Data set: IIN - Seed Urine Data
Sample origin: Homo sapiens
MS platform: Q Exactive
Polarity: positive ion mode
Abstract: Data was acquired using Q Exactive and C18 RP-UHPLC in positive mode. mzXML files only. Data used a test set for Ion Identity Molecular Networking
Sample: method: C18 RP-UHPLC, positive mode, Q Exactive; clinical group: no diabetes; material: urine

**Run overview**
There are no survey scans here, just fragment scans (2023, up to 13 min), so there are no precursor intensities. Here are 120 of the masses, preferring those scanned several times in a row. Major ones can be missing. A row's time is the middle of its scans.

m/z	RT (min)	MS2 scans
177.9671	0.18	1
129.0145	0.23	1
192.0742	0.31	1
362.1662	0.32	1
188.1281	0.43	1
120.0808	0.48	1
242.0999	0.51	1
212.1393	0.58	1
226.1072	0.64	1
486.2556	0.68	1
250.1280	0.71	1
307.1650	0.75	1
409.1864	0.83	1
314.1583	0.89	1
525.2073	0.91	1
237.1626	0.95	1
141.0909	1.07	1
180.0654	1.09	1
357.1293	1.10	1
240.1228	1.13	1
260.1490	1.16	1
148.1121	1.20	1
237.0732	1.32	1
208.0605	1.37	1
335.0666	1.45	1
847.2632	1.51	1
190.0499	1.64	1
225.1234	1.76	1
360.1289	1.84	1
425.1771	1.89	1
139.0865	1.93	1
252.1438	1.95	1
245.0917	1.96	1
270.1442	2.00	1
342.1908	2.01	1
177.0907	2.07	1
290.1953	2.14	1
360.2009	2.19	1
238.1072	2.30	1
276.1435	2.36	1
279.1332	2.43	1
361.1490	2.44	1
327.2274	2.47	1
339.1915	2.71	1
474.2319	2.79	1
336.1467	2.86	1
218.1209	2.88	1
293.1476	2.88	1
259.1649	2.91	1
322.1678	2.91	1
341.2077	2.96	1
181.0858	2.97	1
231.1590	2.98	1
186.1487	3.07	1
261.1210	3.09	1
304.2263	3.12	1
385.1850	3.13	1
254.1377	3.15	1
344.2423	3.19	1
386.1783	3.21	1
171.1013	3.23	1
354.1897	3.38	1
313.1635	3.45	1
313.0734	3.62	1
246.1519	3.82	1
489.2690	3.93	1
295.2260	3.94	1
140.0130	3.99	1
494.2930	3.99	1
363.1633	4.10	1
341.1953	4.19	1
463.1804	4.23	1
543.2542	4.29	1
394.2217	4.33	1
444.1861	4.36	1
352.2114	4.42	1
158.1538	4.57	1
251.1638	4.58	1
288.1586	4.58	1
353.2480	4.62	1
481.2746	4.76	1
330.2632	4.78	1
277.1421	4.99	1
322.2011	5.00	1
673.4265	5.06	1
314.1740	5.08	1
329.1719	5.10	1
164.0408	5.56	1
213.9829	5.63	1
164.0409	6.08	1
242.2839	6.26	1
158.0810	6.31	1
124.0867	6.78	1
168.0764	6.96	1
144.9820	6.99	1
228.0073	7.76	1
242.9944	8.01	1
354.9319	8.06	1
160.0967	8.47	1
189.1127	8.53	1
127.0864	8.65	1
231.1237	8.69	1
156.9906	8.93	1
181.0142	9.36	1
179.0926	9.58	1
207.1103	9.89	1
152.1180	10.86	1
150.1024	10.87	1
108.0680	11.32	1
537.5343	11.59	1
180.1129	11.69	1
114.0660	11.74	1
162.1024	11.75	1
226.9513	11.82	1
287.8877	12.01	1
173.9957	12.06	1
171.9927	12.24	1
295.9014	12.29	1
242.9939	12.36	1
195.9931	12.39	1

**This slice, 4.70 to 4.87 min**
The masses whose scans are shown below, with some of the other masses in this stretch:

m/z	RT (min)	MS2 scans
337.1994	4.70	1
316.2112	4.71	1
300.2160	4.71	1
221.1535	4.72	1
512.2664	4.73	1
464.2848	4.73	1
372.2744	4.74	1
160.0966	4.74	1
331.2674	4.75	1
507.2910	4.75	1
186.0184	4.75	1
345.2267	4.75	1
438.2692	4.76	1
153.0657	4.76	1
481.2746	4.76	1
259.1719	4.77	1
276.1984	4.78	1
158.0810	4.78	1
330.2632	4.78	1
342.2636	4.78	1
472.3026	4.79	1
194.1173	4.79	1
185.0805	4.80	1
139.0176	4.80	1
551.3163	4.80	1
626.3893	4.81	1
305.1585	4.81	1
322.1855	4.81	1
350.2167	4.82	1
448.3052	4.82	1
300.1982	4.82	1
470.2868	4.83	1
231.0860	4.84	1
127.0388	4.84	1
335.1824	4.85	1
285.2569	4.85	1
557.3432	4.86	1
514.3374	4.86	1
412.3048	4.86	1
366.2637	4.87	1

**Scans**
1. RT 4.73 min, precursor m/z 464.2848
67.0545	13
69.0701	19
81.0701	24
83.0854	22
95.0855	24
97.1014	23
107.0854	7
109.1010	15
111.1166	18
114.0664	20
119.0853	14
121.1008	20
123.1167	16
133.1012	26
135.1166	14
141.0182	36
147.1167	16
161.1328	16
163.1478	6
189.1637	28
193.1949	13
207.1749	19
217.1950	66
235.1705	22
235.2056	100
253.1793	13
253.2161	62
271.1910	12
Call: C22H42NO9+; most likely C22H38O9 as [M+NH4]+. No structure assigned. (p = 0.92).
Peak formulas, by exact mass:
  67.0545: C5H7+
  69.0701: C5H9+
  81.0701: C6H9+
  83.0854: C6H11+
  95.0855: C7H11+
  97.1014: C7H13+
  107.0854: C8H11+
  109.1010: C8H13+
  111.1166: C8H15+
  119.0853: C9H11+
  121.1008: C9H13+
  123.1167: C9H15+
  133.1012: C10H13+
  135.1166: C10H15+
  141.0182: C6H5O4+
  147.1167: C11H15+
  161.1328: C12H17+
  163.1478: C12H19+
  189.1637: C14H21+
  193.1949: C14H25+
  207.1749: C14H23O+
  217.1950: C16H25+
  235.2056: C16H27O+
  253.1793: C15H25O3+
  253.2161: C16H29O2+
  271.1910: C15H27O4+

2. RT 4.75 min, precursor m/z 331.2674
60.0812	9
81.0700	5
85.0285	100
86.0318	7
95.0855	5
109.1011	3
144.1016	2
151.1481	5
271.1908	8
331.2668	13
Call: Ion formula probably C18H36NO4+. (p = 0.90) Class: Fatty Acyls. What was isolated is the M+1 isotope of that ion.

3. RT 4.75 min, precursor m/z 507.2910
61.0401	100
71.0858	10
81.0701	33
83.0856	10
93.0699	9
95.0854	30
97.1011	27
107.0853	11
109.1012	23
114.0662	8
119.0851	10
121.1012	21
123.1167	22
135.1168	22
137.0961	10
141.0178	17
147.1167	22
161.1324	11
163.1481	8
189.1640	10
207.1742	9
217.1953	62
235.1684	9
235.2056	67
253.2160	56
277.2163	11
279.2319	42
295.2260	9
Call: Ion formula probably C23H43N2O10+. Another ion of the same compound would help confirm this. (p = 0.61).
Peak formulas, by exact mass:
  71.0858: C5H11+
  81.0701: C6H9+
  83.0856: C6H11+
  93.0699: C7H9+
  95.0854: C7H11+
  97.1011: C7H13+
  107.0853: C8H11+
  109.1012: C8H13+
  119.0851: C9H11+
  121.1012: C9H13+
  123.1167: C9H15+
  135.1168: C10H15+
  137.0961: C9H13O+
  141.0178: C6H5O4+
  147.1167: C11H15+
  161.1324: C12H17+
  163.1481: C12H19+
  189.1640: C14H21+
  207.1742: C14H23O+
  217.1953: C16H25+
  235.1684: C15H23O2+
  235.2056: C16H27O+
  253.2160: C16H29O2+
  277.2163: C18H29O2+
  279.2319: C18H31O2+
  295.2260: C18H31O3+

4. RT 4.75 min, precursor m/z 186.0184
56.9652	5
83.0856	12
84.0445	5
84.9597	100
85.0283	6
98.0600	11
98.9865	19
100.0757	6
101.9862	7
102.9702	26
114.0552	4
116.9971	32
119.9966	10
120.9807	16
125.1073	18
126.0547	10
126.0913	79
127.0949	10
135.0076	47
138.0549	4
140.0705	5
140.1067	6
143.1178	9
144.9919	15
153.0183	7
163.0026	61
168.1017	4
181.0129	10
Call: Ion formula probably C10H4NO3+. May be an in-source fragment. Much of the strong signal is not assigned to this ion.

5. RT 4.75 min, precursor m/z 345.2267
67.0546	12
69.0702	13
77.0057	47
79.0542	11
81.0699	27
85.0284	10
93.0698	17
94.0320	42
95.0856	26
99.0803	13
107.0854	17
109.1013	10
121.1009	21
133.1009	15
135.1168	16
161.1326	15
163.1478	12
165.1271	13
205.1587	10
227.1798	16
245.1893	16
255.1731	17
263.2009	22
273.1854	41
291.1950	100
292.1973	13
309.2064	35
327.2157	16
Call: C18H33O6+; most likely C18H32O6 as [M+H]+. No structure assigned. (p = 0.93).
Ranked candidates for C18H32O6 [M+H]+:
  FA 18:2+4O, CCC(O)C1CC(O)C(C=CC(O)CCCCCCCC(=O)O)O1: 7%
  delta14-9-PhytoF, CCC(O)C=CC(O)C1CC(O)C(CCCCCCCC(=O)O)O1: 5%
  none of these: 88%
Peak formulas, by exact mass:
  67.0546: C5H7+
  69.0702: C5H9+
  79.0542: C6H7+
  81.0699: C6H9+
  85.0284: C4H5O2+
  93.0698: C7H9+
  95.0856: C7H11+
  99.0803: C6H11O+
  107.0854: C8H11+
  109.1013: C8H13+
  121.1009: C9H13+
  133.1009: C10H13+
  135.1168: C10H15+
  161.1326: C12H17+
  163.1478: C12H19+
  165.1271: C11H17O+
  227.1798: C17H23+
  245.1893: C17H25O+
  255.1731: C18H23O+
  263.2009: C17H27O2+
  273.1854: C18H25O2+
  291.1950: C18H27O3+ (loss of 3 H2O)
  309.2064: C18H29O4+ (loss of 2 H2O)
  327.2157: C18H31O5+ (loss of H2O)

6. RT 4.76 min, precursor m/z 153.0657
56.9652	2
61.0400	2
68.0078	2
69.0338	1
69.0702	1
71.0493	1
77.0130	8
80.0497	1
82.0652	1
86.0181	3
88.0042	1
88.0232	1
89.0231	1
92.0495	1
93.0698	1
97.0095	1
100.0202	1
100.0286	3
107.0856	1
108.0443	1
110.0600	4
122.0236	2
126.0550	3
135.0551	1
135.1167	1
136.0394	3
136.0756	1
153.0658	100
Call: Likely N1-Methyl-2-pyridone-5-carboxamide, Cn1cc(C(N)=O)ccc1=O (C7H8N2O2, [M+H]+). (p = 0.86).
Ranked candidates for C7H8N2O2 [M+H]+:
  N1-Methyl-2-pyridone-5-carboxamide, Cn1cc(C(N)=O)ccc1=O: 86%
  none of these: 14%
Peak formulas, by exact mass:
  69.0338: C4H5O+ (loss of C3H4N2O)
  69.0702: C5H9+ (loss of C2N2O2)
  71.0493: C4H7O+ (loss of C3H2N2O)
  77.0130: C4HN2+ (loss of C3H8O2)
  80.0497: C5H6N+ (loss of C2H3NO2)
  82.0652: C5H8N+ (loss of C2HNO2)
  92.0495: C6H6N+ (loss of CH3NO2)
  108.0443: C6H6NO+ (loss of CH3NO)
  110.0600: C6H8NO+ (loss of HNCO)
  122.0236: C6H4NO2+ (loss of CH5N)
  126.0550: C6H8NO2+ (loss of HCN)
  135.0551: C7H7N2O+ (loss of H2O)
  136.0394: C7H6NO2+ (loss of NH3)
  153.0658: C7H9N2O2+ (precursor)

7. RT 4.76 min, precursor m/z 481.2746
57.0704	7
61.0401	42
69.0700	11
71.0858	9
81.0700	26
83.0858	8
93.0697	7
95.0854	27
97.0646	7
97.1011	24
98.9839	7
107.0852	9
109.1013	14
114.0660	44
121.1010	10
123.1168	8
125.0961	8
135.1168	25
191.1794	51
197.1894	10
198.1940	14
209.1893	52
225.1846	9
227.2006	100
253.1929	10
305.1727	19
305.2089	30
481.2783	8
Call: Small ions: 135.1168 C10H15+, 125.0961 C8H13O+, 123.1168 C9H15+, 121.1010 C9H13+, 114.0660 C4H8N3O+, 109.1013 C8H13+, 107.0852 C8H11+, 97.1011 C7H13+, 95.0854 C7H11+, 93.0697 C7H9+, 83.0858 C6H11+, 81.0700 C6H9+, 71.0858 C5H11+, 69.0700 C5H9+, 57.0704 C4H9+. Formula: undetermined. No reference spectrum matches.

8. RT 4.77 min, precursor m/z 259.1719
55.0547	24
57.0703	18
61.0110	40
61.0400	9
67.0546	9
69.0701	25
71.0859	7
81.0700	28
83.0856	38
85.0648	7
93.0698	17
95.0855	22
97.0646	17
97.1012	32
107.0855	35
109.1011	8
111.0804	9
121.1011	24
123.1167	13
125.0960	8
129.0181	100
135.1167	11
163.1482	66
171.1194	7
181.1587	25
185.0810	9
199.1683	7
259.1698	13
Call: Small ions: 125.0960 C8H13O+, 123.1167 C9H15+, 111.0804 C7H11O+, 109.1011 C8H13+, 97.1012 C7H13+, 95.0855 C7H11+, 85.0648 C5H9O+, 83.0856 C6H11+, 81.0700 C6H9+, 71.0859 C5H11+, 69.0701 C5H9+, 67.0546 C5H7+, 57.0703 C4H9+, 55.0547 C4H7+. Formula: undetermined. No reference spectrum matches.

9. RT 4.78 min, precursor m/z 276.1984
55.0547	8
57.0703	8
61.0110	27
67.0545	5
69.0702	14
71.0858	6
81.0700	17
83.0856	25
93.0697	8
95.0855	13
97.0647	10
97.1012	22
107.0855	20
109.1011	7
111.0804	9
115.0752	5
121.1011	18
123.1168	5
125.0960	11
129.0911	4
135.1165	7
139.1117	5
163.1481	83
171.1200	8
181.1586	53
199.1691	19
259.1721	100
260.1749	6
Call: Losses from the precursor: NH3 to 259.1721. Ranked ion formulas (unconfirmed): C14H30NO2S+ 0.81. If right, neutral C14H29NO2S, [M+H]+. Under C14H30NO2S+: assigned ions: 259.1721 C14H27O2S+, 199.1691 C12H23O2+, 181.1586 C12H21O+, 171.1200 C10H19S+, 163.1481 C12H19+, 139.1117 C9H15O+, 135.1165 C10H15+, 125.0960 C8H13O+, 123.1168 C9H15+, 121.1011 C9H13+, 115.0752 C6H11O2+, 111.0804 C7H11O+, 109.1011 C8H13+, 107.0855 C8H11+, 97.1012 C7H13+, 97.0647 C6H9O+, 95.0855 C7H11+, 93.0697 C7H9+, 83.0856 C6H11+, 81.0700 C6H9+, 71.0858 C5H11+, 69.0702 C5H9+, 67.0545 C5H7+, 61.0110 C2H5S+, 57.0703 C4H9+, 55.0547 C4H7+. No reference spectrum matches.

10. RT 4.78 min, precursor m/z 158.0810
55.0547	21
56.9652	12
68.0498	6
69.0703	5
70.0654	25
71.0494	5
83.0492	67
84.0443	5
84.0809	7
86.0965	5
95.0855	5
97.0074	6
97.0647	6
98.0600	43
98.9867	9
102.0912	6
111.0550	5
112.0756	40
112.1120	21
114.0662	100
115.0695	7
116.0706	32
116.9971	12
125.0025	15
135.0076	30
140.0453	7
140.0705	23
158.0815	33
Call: C7H12NO3+; most likely C7H11NO3 as [M+H]+. No structure assigned.

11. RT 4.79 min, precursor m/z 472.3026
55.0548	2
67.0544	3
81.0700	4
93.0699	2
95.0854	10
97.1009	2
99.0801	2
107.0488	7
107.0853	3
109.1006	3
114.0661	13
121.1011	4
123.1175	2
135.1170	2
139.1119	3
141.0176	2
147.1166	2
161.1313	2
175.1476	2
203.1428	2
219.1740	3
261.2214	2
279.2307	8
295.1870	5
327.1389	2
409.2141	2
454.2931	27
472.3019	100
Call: C26H43NNaO5+; most likely C26H43NO5 as [M+Na]+. No structure assigned. (p = 0.92).
Peak formulas, by exact mass:
  55.0548: C4H7+
  67.0544: C5H7+
  81.0700: C6H9+
  93.0699: C7H9+
  95.0854: C7H11+
  97.1009: C7H13+
  99.0801: C6H11O+
  107.0488: C7H7O+
  107.0853: C8H11+
  109.1006: C8H13+
  121.1011: C9H13+
  123.1175: C9H15+
  135.1170: C10H15+
  139.1119: C9H15O+
  141.0176: C6H5O4+
  147.1166: C11H15+
  175.1476: C13H19+
  203.1428: C14H19O+
  219.1740: C15H23O+
  261.2214: C18H29O+
  295.1870: C15H28NaO4+
  454.2931: C26H41NNaO4+ (loss of H2O)
  472.3019: C26H43NNaO5+ (precursor)

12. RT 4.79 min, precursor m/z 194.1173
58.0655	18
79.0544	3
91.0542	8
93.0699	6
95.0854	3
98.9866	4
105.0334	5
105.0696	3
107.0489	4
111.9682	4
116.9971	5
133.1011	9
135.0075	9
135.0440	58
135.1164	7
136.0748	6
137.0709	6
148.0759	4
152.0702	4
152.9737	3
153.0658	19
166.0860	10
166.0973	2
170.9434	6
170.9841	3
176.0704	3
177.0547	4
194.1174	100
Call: C11H16NO2+; most likely C11H15NO2 as [M+H]+. No structure assigned. (p = 0.76).
Peak formulas, by exact mass:
  58.0655: C3H8N+
  79.0544: C6H7+
  91.0542: C7H7+
  93.0699: C7H9+
  95.0854: C7H11+ (loss of C4H5NO2)
  105.0334: C7H5O+ (loss of C4H11NO)
  105.0696: C8H9+ (loss of C3H7NO2)
  107.0489: C7H7O+ (loss of C4H9NO)
  133.1011: C10H13+ (loss of CH3NO2)
  135.0440: C8H7O2+ (loss of C3H9N)
  135.1164: C10H15+ (loss of CHNO2)
  136.0748: C8H10NO+ (loss of C3H6O)
  148.0759: C9H10NO+ (loss of C2H6O)
  152.0702: C8H10NO2+ (loss of C3H6)
  166.0860: C9H12NO2+ (loss of C2H4)
  194.1174: C11H16NO2+ (precursor)

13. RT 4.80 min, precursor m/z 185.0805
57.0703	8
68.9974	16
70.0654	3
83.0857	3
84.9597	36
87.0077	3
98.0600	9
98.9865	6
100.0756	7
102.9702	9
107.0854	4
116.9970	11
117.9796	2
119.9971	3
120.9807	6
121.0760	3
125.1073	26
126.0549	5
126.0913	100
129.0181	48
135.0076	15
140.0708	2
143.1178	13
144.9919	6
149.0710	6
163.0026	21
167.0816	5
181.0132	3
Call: Ion formula probably C9H13O4+. May be an in-source fragment. Much of the strong signal is not assigned to this ion.

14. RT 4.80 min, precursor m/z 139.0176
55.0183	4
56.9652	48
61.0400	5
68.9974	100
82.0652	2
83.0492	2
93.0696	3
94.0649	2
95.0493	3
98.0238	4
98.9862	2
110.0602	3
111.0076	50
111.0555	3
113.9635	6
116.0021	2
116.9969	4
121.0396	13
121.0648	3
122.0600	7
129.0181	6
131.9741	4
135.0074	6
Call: Probably not a sample metabolite as such: calcium adduct ion, CaC4H7N2O+. This scan alone may not settle the call. (p = 0.90)

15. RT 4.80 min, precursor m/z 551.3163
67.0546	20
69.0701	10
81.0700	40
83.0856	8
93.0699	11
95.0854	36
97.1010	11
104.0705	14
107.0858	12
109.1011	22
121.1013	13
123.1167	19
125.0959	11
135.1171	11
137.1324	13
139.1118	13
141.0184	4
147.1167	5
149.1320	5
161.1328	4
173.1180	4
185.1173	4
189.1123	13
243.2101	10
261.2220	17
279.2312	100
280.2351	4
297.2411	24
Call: Small ions: 139.1118 C9H15O+, 137.1324 C10H17+, 135.1171 C10H15+, 123.1167 C9H15+, 121.1013 C9H13+, 109.1011 C8H13+, 107.0858 C8H11+, 104.0705 C4H10NO2+, 97.1010 C7H13+, 95.0854 C7H11+, 93.0699 C7H9+, 83.0856 C6H11+, 81.0700 C6H9+, 69.0701 C5H9+, 67.0546 C5H7+. Ranked ion formulas (unconfirmed): C25H47N2O11+ 0.39. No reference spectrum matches.

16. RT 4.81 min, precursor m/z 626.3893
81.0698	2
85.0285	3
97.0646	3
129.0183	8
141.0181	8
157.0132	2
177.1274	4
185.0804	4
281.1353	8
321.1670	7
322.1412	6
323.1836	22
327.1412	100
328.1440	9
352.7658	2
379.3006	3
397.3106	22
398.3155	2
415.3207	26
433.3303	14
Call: The ion is C33H56NO10+. Another ion of the same compound would help confirm this.

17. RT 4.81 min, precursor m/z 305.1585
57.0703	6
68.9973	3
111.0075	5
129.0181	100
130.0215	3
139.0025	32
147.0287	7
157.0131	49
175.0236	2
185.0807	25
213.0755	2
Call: Tentatively 5-butoxy-3-butoxycarbonyl-3-hydroxy-5-oxopentanoic acid, CCCCOC(=O)CC(O)(CC(=O)O)C(=O)OCCCC or a related isomer (C14H24O7, [M+H]+). (p = 0.52). Class: Carboxylic acids and derivatives.
Ranked candidates for C14H24O7 [M+H]+:
  5-butoxy-3-butoxycarbonyl-3-hydroxy-5-oxopentanoic acid, CCCCOC(=O)CC(O)(CC(=O)O)C(=O)OCCCC: 36%
  1,3-Dibutyl citrate, CCCCOC(=O)CC(O)(CC(=O)OCCCC)C(=O)O: 22%
  CCCCOC(=O)CC(O)(CC(=O)OCC)C(=O)OCC: 3%
  none of these: 39%
Peak formulas, by exact mass:
  57.0703: C4H9+
  111.0075: C5H3O3+
  129.0181: C5H5O4+
  147.0287: C5H7O5+
  157.0131: C6H5O5+
  185.0807: C9H13O4+

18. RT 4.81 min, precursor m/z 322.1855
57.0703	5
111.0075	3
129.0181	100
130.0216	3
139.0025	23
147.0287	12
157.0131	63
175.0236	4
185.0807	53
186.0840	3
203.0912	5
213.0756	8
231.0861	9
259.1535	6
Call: Elutes with scan 17, and the two masses fit one molecule, C14H24O7, as [M+H]+ there and [M+NH4]+ here. Going by this scan only: Tentatively 1,3-Dibutyl citrate, CCCCOC(=O)CC(O)(CC(=O)OCCCC)C(=O)O or a related isomer (C14H24O7, [M+NH4]+). (p = 0.51). Class: Carboxylic acids and derivatives.
Ranked candidates for C14H24O7 [M+NH4]+:
  1,3-Dibutyl citrate, CCCCOC(=O)CC(O)(CC(=O)OCCCC)C(=O)O: 28%
  5-butoxy-3-butoxycarbonyl-3-hydroxy-5-oxopentanoic acid, CCCCOC(=O)CC(O)(CC(=O)O)C(=O)OCCCC: 9%
  none of these: 63%
Peak formulas, by exact mass:
  57.0703: C4H9+
  129.0181: C5H5O4+
  147.0287: C5H7O5+
  157.0131: C6H5O5+
  175.0236: C6H7O6+
  203.0912: C9H15O5+
  259.1535: C13H23O5+ (loss of CH5NO2)

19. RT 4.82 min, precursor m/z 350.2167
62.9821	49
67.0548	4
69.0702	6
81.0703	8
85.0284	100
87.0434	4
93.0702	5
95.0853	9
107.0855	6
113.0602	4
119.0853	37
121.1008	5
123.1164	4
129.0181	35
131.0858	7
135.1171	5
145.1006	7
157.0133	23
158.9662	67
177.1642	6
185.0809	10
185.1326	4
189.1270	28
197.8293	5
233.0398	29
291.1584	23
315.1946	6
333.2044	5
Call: Ion formula probably C16H32NO7+. (p = 0.57).
Peak formulas, by exact mass:
  67.0548: C5H7+
  69.0702: C5H9+
  81.0703: C6H9+
  85.0284: C4H5O2+
  87.0434: C4H7O2+
  93.0702: C7H9+
  95.0853: C7H11+
  107.0855: C8H11+
  113.0602: C6H9O2+
  119.0853: C9H11+
  121.1008: C9H13+
  123.1164: C9H15+
  129.0181: C5H5O4+
  131.0858: C10H11+
  135.1171: C10H15+
  145.1006: C11H13+
  157.0133: C6H5O5+
  177.1642: C13H21+
  185.0809: C9H13O4+
  185.1326: C14H17+
  189.1270: C13H17O+

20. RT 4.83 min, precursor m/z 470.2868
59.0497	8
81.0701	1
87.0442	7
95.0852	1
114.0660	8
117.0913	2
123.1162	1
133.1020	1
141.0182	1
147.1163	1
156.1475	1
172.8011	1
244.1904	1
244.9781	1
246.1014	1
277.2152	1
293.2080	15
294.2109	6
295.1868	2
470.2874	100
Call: C26H41NNaO5+; most likely C26H41NO5 as [M+Na]+. No structure assigned. (p = 0.89). Class: Steroids and steroid derivatives. Another ion of the same compound would help confirm this.
Peak formulas, by exact mass:
  59.0497: C3H7O+
  81.0701: C6H9+
  87.0442: C4H7O2+
  95.0852: C7H11+
  117.0913: C6H13O2+
  123.1162: C9H15+
  133.1020: C10H13+
  141.0182: C6H5O4+
  147.1163: C11H15+
  244.1904: C13H26NO3+
  277.2152: C18H29O2+
  293.2080: C16H30NaO3+
  295.1868: C15H28NaO4+
  470.2874: C26H41NNaO5+ (precursor)

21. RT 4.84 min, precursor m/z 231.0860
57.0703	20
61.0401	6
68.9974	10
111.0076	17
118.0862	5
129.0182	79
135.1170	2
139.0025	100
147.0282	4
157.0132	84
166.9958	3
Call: The ion is C10H15O6+. (p = 1.00).
Peak formulas, by exact mass:
  57.0703: C4H9+
  68.9974: C3HO2+
  111.0076: C5H3O3+
  129.0182: C5H5O4+
  147.0282: C5H7O5+ (loss of C5H8O)
  157.0132: C6H5O5+ (loss of C4H10O)

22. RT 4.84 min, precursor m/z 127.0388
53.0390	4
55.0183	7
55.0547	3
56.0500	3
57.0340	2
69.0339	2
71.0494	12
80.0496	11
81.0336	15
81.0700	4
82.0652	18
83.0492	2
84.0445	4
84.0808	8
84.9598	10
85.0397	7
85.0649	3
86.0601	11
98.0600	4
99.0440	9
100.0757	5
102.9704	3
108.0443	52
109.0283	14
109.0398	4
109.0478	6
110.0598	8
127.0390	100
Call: Losses from the precursor: H2O to 109.0283, CO to 99.0440, CH2O2 to 81.0336. Small ions: 109.0283 C6H5O2+, 99.0440 C5H7O2+, 85.0397 C3H5N2O+, 81.0336 C5H5O+, 71.0494 C4H7O+, 55.0547 C4H7+, 55.0183 C3H3O+, 53.0390 C4H5+. Formula: undetermined. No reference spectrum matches.

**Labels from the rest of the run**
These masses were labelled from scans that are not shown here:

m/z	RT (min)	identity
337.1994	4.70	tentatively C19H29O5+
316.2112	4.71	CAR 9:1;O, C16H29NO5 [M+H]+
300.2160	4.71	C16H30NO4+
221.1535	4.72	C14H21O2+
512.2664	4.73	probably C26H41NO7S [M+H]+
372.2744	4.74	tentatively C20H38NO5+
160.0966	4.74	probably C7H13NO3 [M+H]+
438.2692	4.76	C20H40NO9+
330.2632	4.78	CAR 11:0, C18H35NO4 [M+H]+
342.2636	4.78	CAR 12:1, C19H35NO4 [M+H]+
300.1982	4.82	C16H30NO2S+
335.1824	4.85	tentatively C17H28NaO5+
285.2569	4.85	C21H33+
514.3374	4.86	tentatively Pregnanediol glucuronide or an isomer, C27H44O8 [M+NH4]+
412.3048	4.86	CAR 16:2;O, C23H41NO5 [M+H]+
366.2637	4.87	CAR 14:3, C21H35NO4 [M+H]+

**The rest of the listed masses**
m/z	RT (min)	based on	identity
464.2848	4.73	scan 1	probably C22H38O9 [M+NH4]+
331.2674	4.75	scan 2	perhaps an isotope peak of C18H36NO4+
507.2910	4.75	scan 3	tentatively C23H43N2O10+
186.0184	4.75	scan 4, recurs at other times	tentatively C10H4NO3+ (the spectrum may be mixed) (perhaps background, or a peak's tail)
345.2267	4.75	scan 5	probably C18H32O6 [M+H]+
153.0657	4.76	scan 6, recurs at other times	likely N1-Methyl-2-pyridone-5-carboxamide, C7H8N2O2 [M+H]+ (perhaps background, or a peak's tail)
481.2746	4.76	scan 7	unlabelled
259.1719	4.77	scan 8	unlabelled
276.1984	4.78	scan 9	unlabelled
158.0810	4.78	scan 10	probably C7H11NO3 [M+H]+
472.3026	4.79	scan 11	probably C26H43NO5 [M+Na]+
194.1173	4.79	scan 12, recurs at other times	probably C11H15NO2 [M+H]+ (perhaps background, or a peak's tail)
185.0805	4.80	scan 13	tentatively C9H13O4+ (the spectrum may be mixed)
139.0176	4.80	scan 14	probably a calcium adduct ion
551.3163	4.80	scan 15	unlabelled
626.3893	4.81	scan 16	probably C33H56NO10+
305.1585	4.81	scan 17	tentatively 5-butoxy-3-butoxycarbonyl-3-hydroxy-5-oxopentanoic acid or an isomer, C14H24O7 [M+H]+
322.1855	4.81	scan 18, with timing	tentatively 1,3-Dibutyl citrate or an isomer, C14H24O7 [M+NH4]+, usually a lab contaminant, though it may just be [M+NH4]+ of the molecule that gives 305.1585 (C14H24O7)
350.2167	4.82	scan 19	tentatively C16H32NO7+
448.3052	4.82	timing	probably [M+H]+ of the molecule that gives 470.2868 (C26H41NO5)
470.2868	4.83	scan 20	probably C26H41NO5 [M+Na]+
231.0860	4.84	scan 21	C10H15O6+
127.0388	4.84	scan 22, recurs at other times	unlabelled (perhaps background, or a peak's tail)
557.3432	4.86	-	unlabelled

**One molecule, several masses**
- At 4.83 min, 2 masses probably come from one molecule, C26H41NO5: 470.2868 [M+Na]+ and 448.3052 [M+H]+.